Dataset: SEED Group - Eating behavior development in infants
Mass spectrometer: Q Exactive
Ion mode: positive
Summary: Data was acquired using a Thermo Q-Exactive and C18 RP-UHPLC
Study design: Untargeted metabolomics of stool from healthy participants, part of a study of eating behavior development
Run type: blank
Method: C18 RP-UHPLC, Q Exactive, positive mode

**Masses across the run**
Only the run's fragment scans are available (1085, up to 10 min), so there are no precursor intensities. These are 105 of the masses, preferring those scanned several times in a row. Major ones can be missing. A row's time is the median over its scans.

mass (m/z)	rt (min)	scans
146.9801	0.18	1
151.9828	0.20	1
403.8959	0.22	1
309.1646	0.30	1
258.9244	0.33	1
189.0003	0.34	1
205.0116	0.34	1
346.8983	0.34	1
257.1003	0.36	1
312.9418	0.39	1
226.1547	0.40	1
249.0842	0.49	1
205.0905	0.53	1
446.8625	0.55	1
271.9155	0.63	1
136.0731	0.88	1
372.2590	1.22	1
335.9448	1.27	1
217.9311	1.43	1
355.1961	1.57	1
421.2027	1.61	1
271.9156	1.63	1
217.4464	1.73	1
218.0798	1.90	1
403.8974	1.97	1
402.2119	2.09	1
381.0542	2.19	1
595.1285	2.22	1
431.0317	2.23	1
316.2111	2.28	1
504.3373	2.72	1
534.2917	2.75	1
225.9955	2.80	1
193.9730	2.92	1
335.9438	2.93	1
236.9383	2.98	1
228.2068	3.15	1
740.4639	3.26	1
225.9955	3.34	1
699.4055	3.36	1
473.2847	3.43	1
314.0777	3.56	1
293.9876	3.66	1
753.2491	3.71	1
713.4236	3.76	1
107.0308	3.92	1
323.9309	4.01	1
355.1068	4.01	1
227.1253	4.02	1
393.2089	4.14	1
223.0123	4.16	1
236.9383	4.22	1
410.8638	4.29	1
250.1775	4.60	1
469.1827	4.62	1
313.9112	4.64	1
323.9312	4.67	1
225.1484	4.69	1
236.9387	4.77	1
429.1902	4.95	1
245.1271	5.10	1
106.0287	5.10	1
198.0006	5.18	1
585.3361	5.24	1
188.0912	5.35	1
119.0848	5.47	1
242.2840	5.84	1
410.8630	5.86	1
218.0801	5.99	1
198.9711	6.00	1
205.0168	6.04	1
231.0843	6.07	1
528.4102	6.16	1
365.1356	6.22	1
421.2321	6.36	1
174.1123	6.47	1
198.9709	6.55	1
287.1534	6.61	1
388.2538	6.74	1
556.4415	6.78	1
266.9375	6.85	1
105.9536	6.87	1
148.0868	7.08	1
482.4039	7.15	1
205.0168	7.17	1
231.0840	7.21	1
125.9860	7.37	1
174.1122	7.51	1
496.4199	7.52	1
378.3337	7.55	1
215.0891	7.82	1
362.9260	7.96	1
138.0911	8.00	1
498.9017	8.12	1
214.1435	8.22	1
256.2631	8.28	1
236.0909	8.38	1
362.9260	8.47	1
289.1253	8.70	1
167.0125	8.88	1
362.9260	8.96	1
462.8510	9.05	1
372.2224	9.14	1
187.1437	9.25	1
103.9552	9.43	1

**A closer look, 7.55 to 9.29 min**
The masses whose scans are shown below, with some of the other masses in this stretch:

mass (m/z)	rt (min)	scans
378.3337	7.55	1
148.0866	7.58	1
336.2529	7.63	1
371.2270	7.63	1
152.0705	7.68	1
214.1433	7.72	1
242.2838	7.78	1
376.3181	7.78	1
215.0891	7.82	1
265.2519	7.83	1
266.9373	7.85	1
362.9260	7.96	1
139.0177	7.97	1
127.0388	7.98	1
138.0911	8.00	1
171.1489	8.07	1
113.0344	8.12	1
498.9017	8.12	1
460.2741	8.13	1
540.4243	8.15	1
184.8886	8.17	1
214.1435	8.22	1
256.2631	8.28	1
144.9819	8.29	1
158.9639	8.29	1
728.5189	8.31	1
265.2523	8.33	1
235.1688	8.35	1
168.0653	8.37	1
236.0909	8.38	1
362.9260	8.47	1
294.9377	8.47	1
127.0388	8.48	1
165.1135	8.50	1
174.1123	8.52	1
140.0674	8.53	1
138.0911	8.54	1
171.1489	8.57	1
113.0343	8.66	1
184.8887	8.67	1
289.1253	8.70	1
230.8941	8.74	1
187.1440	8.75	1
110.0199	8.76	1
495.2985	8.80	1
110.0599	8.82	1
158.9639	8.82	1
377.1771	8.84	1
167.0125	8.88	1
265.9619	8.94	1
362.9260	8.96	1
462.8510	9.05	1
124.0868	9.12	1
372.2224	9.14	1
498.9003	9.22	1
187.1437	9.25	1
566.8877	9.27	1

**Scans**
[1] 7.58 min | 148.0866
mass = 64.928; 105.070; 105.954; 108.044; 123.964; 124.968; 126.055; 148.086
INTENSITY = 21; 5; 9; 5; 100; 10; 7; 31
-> Ion formula probably C8H10N3+. A better scan would help confirm this. Much of the strong signal is not assigned to this ion.

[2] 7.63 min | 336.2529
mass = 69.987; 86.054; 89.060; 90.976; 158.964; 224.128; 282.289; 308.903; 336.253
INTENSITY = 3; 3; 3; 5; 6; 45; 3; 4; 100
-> Likely formula C20H33NO3 ([M+H]+, ion C20H34NO3+). Confidence 0.71.

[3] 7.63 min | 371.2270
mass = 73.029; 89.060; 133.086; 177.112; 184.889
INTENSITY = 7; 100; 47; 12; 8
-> Fragment formulas: 177.112 C8H17O4+, 133.086 C6H13O3+, 89.060 C4H9O2+, 73.029 C3H5O2+. Best structure, with high confidence: Octaethylene glycol, OCCOCCOCCOCCOCCOCCOCCOCCO (C16H34O9, [M+H]+). Confidence 0.90.
Structure candidates for C16H34O9 [M+H]+, most likely first: Octaethylene glycol, OCCOCCOCCOCCOCCOCCOCCOCCO (0.90); not listed (0.10)

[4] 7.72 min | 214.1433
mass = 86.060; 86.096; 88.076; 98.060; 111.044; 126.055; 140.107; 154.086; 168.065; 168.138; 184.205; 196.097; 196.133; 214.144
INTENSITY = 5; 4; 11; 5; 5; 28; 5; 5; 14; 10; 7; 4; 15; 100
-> Composition C11H20NO3+; not identified further. Confidence 0.99.

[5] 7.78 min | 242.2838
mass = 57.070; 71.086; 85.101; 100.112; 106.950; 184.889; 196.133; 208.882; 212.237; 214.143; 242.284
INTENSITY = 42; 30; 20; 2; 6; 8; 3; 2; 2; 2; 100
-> Peaks explained: 85.101 C6H13+, 71.086 C5H11+, 57.070 C4H9+. Composition C16H36N+; not identified further. Confidence 1.00. Class: Organonitrogen compounds.

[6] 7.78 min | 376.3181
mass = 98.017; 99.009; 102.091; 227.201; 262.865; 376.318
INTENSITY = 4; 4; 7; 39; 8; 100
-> Composition C22H43NNaO2+; not identified further. Another ion of the same compound would help confirm this. Confidence 0.95.

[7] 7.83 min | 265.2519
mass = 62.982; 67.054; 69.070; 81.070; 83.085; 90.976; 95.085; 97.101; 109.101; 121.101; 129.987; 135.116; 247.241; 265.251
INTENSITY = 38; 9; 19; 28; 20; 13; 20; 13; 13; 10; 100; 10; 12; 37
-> Neutral losses: H2O to 247.241. Ion formula probably C18H33O+.

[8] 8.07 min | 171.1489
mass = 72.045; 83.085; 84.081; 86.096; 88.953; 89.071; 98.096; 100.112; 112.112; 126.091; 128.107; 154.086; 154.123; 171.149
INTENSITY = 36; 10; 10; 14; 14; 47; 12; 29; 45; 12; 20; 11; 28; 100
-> Assigned ions: 112.112 C7H14N+, 89.071 C3H9N2O+, 72.045 C3H6NO+. Likely formula C9H18N2O ([M+H]+, ion C9H19N2O+). Confidence 0.91.

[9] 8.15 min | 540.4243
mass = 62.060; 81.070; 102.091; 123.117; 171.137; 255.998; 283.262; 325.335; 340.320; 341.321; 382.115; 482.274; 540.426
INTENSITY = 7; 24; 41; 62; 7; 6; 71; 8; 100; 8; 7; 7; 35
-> Assigned product ions: 340.320 C21H42NO2+, 283.262 C18H35O2+, 171.137 C10H19O2+, 123.117 C9H15+, 102.091 C5H12NO+, 81.070 C6H9+. Likely formula C31H57NO6 ([M+H]+, ion C31H58NO6+). Confidence 0.94. Class: Fatty Acyls.
Structure candidates for C31H57NO6 [M+H]+, most likely first: CCCCCCCCCCCCCCCC(=O)OCCN1C(C)(C)CC(OC(=O)CCC(=O)O)CC1(C)C (in silico) (0.23); not listed (0.77)

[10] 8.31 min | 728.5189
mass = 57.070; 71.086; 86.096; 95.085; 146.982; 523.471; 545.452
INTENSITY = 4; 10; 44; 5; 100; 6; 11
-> Assigned product ions: 545.452 C33H62NaO4+, 146.982 C2H5NaO4P+, 86.096 C5H12N+, 71.086 C5H11+. Likely formula C38H76NO8P ([M+Na]+, ion C38H76NNaO8P+). Confidence 0.90. Class: Glycerophospholipids.

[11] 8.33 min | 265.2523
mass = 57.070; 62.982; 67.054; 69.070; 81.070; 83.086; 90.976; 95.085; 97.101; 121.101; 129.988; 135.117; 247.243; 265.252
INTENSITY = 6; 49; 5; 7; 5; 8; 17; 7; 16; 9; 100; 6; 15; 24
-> Neutral losses: H2O to 247.243. Fragment formulas: 121.101 C9H13+, 97.101 C7H13+, 83.086 C6H11+, 69.070 C5H9+. Ion formula probably C18H33O+. Much of the strong signal is not assigned to this ion.

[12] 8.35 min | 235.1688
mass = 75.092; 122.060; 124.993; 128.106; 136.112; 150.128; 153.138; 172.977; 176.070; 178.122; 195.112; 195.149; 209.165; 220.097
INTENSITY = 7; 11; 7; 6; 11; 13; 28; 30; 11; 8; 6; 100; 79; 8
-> By mass alone: 75.092 C3H11N2+.

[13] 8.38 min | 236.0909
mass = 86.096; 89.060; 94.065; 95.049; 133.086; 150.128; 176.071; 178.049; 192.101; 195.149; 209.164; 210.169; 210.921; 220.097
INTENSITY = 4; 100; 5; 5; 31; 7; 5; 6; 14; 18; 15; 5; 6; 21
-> Neutral losses: CO2 to 192.101. Tentative formulas, best first: C12H14NO4+ 0.54. If right, neutral C12H13NO4, [M+H]+. If C12H14NO4+: assigned ions: 192.101 C11H14NO2+, 178.049 C9H8NO3+, 176.071 C10H10NO2+, 89.060 C4H9O2+.

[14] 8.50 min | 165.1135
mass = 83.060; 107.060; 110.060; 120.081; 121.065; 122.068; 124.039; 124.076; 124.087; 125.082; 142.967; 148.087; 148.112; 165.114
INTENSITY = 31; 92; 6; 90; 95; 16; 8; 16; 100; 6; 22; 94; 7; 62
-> Composition C8H13N4+; not identified further. Confidence 1.00.

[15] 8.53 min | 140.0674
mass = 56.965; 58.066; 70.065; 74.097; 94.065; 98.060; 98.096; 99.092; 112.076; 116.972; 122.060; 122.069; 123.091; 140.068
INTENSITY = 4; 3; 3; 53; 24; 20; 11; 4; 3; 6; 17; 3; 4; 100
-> By mass alone: 98.060 C5H8NO+, 70.065 C4H8N+, 58.066 C3H8N+.

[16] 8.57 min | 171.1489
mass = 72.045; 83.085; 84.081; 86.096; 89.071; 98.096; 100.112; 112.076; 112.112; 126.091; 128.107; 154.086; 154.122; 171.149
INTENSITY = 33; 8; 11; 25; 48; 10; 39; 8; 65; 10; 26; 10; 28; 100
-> Likely formula C9H18N2O ([M+H]+, ion C9H19N2O+). Confidence 0.82.

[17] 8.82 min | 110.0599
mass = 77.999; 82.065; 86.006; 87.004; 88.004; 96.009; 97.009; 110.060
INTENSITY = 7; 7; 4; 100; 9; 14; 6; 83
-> Ion formula probably C6H8NO+. May be an in-source fragment. Much of the strong signal is not assigned to this ion.

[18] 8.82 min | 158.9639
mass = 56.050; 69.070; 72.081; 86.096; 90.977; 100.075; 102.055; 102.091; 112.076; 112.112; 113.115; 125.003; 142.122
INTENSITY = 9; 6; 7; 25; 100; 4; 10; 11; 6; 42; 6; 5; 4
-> No annotation.

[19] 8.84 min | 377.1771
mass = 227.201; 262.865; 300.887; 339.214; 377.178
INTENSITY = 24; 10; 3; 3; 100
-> Ion formula probably C15H30NaO9+. Another ion of the same compound would help confirm this. Confidence 0.83.

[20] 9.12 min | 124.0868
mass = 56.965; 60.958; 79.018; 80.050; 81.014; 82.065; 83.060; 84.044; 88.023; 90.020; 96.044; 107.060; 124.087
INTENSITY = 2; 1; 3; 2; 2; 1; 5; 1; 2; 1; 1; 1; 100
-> Neutral losses: NH3 to 107.060. Assigned ions: 107.060 C6H7N2+, 83.060 C4H7N2+, 82.065 C5H8N+, 80.050 C5H6N+. Composition C6H10N3+; not identified further.

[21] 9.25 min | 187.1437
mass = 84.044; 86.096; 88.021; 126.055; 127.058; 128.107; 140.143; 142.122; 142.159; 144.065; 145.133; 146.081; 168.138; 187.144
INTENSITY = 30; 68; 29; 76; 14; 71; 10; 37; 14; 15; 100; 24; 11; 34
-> Fragment formulas: 145.133 C7H17N2O+, 128.107 C7H14NO+, 86.096 C5H12N+. Likely formula C9H18N2O2 ([M+H]+, ion C9H19N2O2+). Confidence 0.93. Class: Carboxylic acids and derivatives.
Structure candidates for C9H18N2O2 [M+H]+, most likely first: N-(5-acetamidopentyl)acetamide, CC(=O)NCCCCCNC(C)=O (0.23); not listed (0.77)

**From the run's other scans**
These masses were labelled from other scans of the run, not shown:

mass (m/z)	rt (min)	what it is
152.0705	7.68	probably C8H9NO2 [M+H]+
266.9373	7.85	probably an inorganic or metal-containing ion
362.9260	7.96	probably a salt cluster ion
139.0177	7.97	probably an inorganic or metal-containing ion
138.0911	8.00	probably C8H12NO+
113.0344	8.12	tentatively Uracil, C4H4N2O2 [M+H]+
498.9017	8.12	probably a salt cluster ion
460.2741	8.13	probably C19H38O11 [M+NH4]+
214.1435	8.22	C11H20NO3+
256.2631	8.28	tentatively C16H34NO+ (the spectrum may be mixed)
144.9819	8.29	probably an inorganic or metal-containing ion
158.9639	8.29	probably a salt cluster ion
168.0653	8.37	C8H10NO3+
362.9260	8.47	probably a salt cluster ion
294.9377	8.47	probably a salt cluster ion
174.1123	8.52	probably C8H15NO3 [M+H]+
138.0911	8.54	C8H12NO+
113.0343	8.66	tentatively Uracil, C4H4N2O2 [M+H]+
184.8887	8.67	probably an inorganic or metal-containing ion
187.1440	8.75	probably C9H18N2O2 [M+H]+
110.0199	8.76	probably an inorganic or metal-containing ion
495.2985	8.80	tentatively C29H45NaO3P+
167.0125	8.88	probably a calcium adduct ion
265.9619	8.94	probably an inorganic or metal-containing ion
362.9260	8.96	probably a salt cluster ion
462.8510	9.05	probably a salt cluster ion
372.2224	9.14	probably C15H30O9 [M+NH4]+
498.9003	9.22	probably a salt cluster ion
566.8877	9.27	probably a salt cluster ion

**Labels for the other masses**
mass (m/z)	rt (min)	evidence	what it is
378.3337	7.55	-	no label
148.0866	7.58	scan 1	tentatively C8H10N3+ (the spectrum may be mixed)
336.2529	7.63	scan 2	probably C20H33NO3 [M+H]+
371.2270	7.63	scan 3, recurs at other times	Octaethylene glycol, C16H34O9 [M+H]+, usually a lab contaminant (perhaps background, or a peak's tail)
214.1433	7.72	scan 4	C11H20NO3+
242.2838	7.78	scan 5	C16H36N+
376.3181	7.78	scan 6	probably C22H43NNaO2+
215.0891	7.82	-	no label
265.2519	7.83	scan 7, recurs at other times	tentatively C18H33O+ (perhaps background, or a peak's tail)
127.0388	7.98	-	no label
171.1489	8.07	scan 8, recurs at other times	probably C9H18N2O [M+H]+ (perhaps background, or a peak's tail)
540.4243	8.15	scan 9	probably C31H57NO6 [M+H]+
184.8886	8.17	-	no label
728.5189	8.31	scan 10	probably C38H76NO8P [M+Na]+
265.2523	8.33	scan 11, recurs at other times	tentatively C18H33O+ (the spectrum may be mixed) (perhaps background, or a peak's tail)
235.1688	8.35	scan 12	no label
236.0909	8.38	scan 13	no label
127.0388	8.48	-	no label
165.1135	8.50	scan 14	C8H13N4+
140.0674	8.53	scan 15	no label
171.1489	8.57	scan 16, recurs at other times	probably C9H18N2O [M+H]+ (perhaps background, or a peak's tail)
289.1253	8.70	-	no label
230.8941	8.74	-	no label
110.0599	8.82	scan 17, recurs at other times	tentatively C6H8NO+ (the spectrum may be mixed) (perhaps background, or a peak's tail)
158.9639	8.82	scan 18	no label
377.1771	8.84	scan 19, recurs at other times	tentatively C15H30NaO9+ (perhaps background, or a peak's tail)
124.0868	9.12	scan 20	probably C6H10N3+
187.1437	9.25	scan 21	probably C9H18N2O2 [M+H]+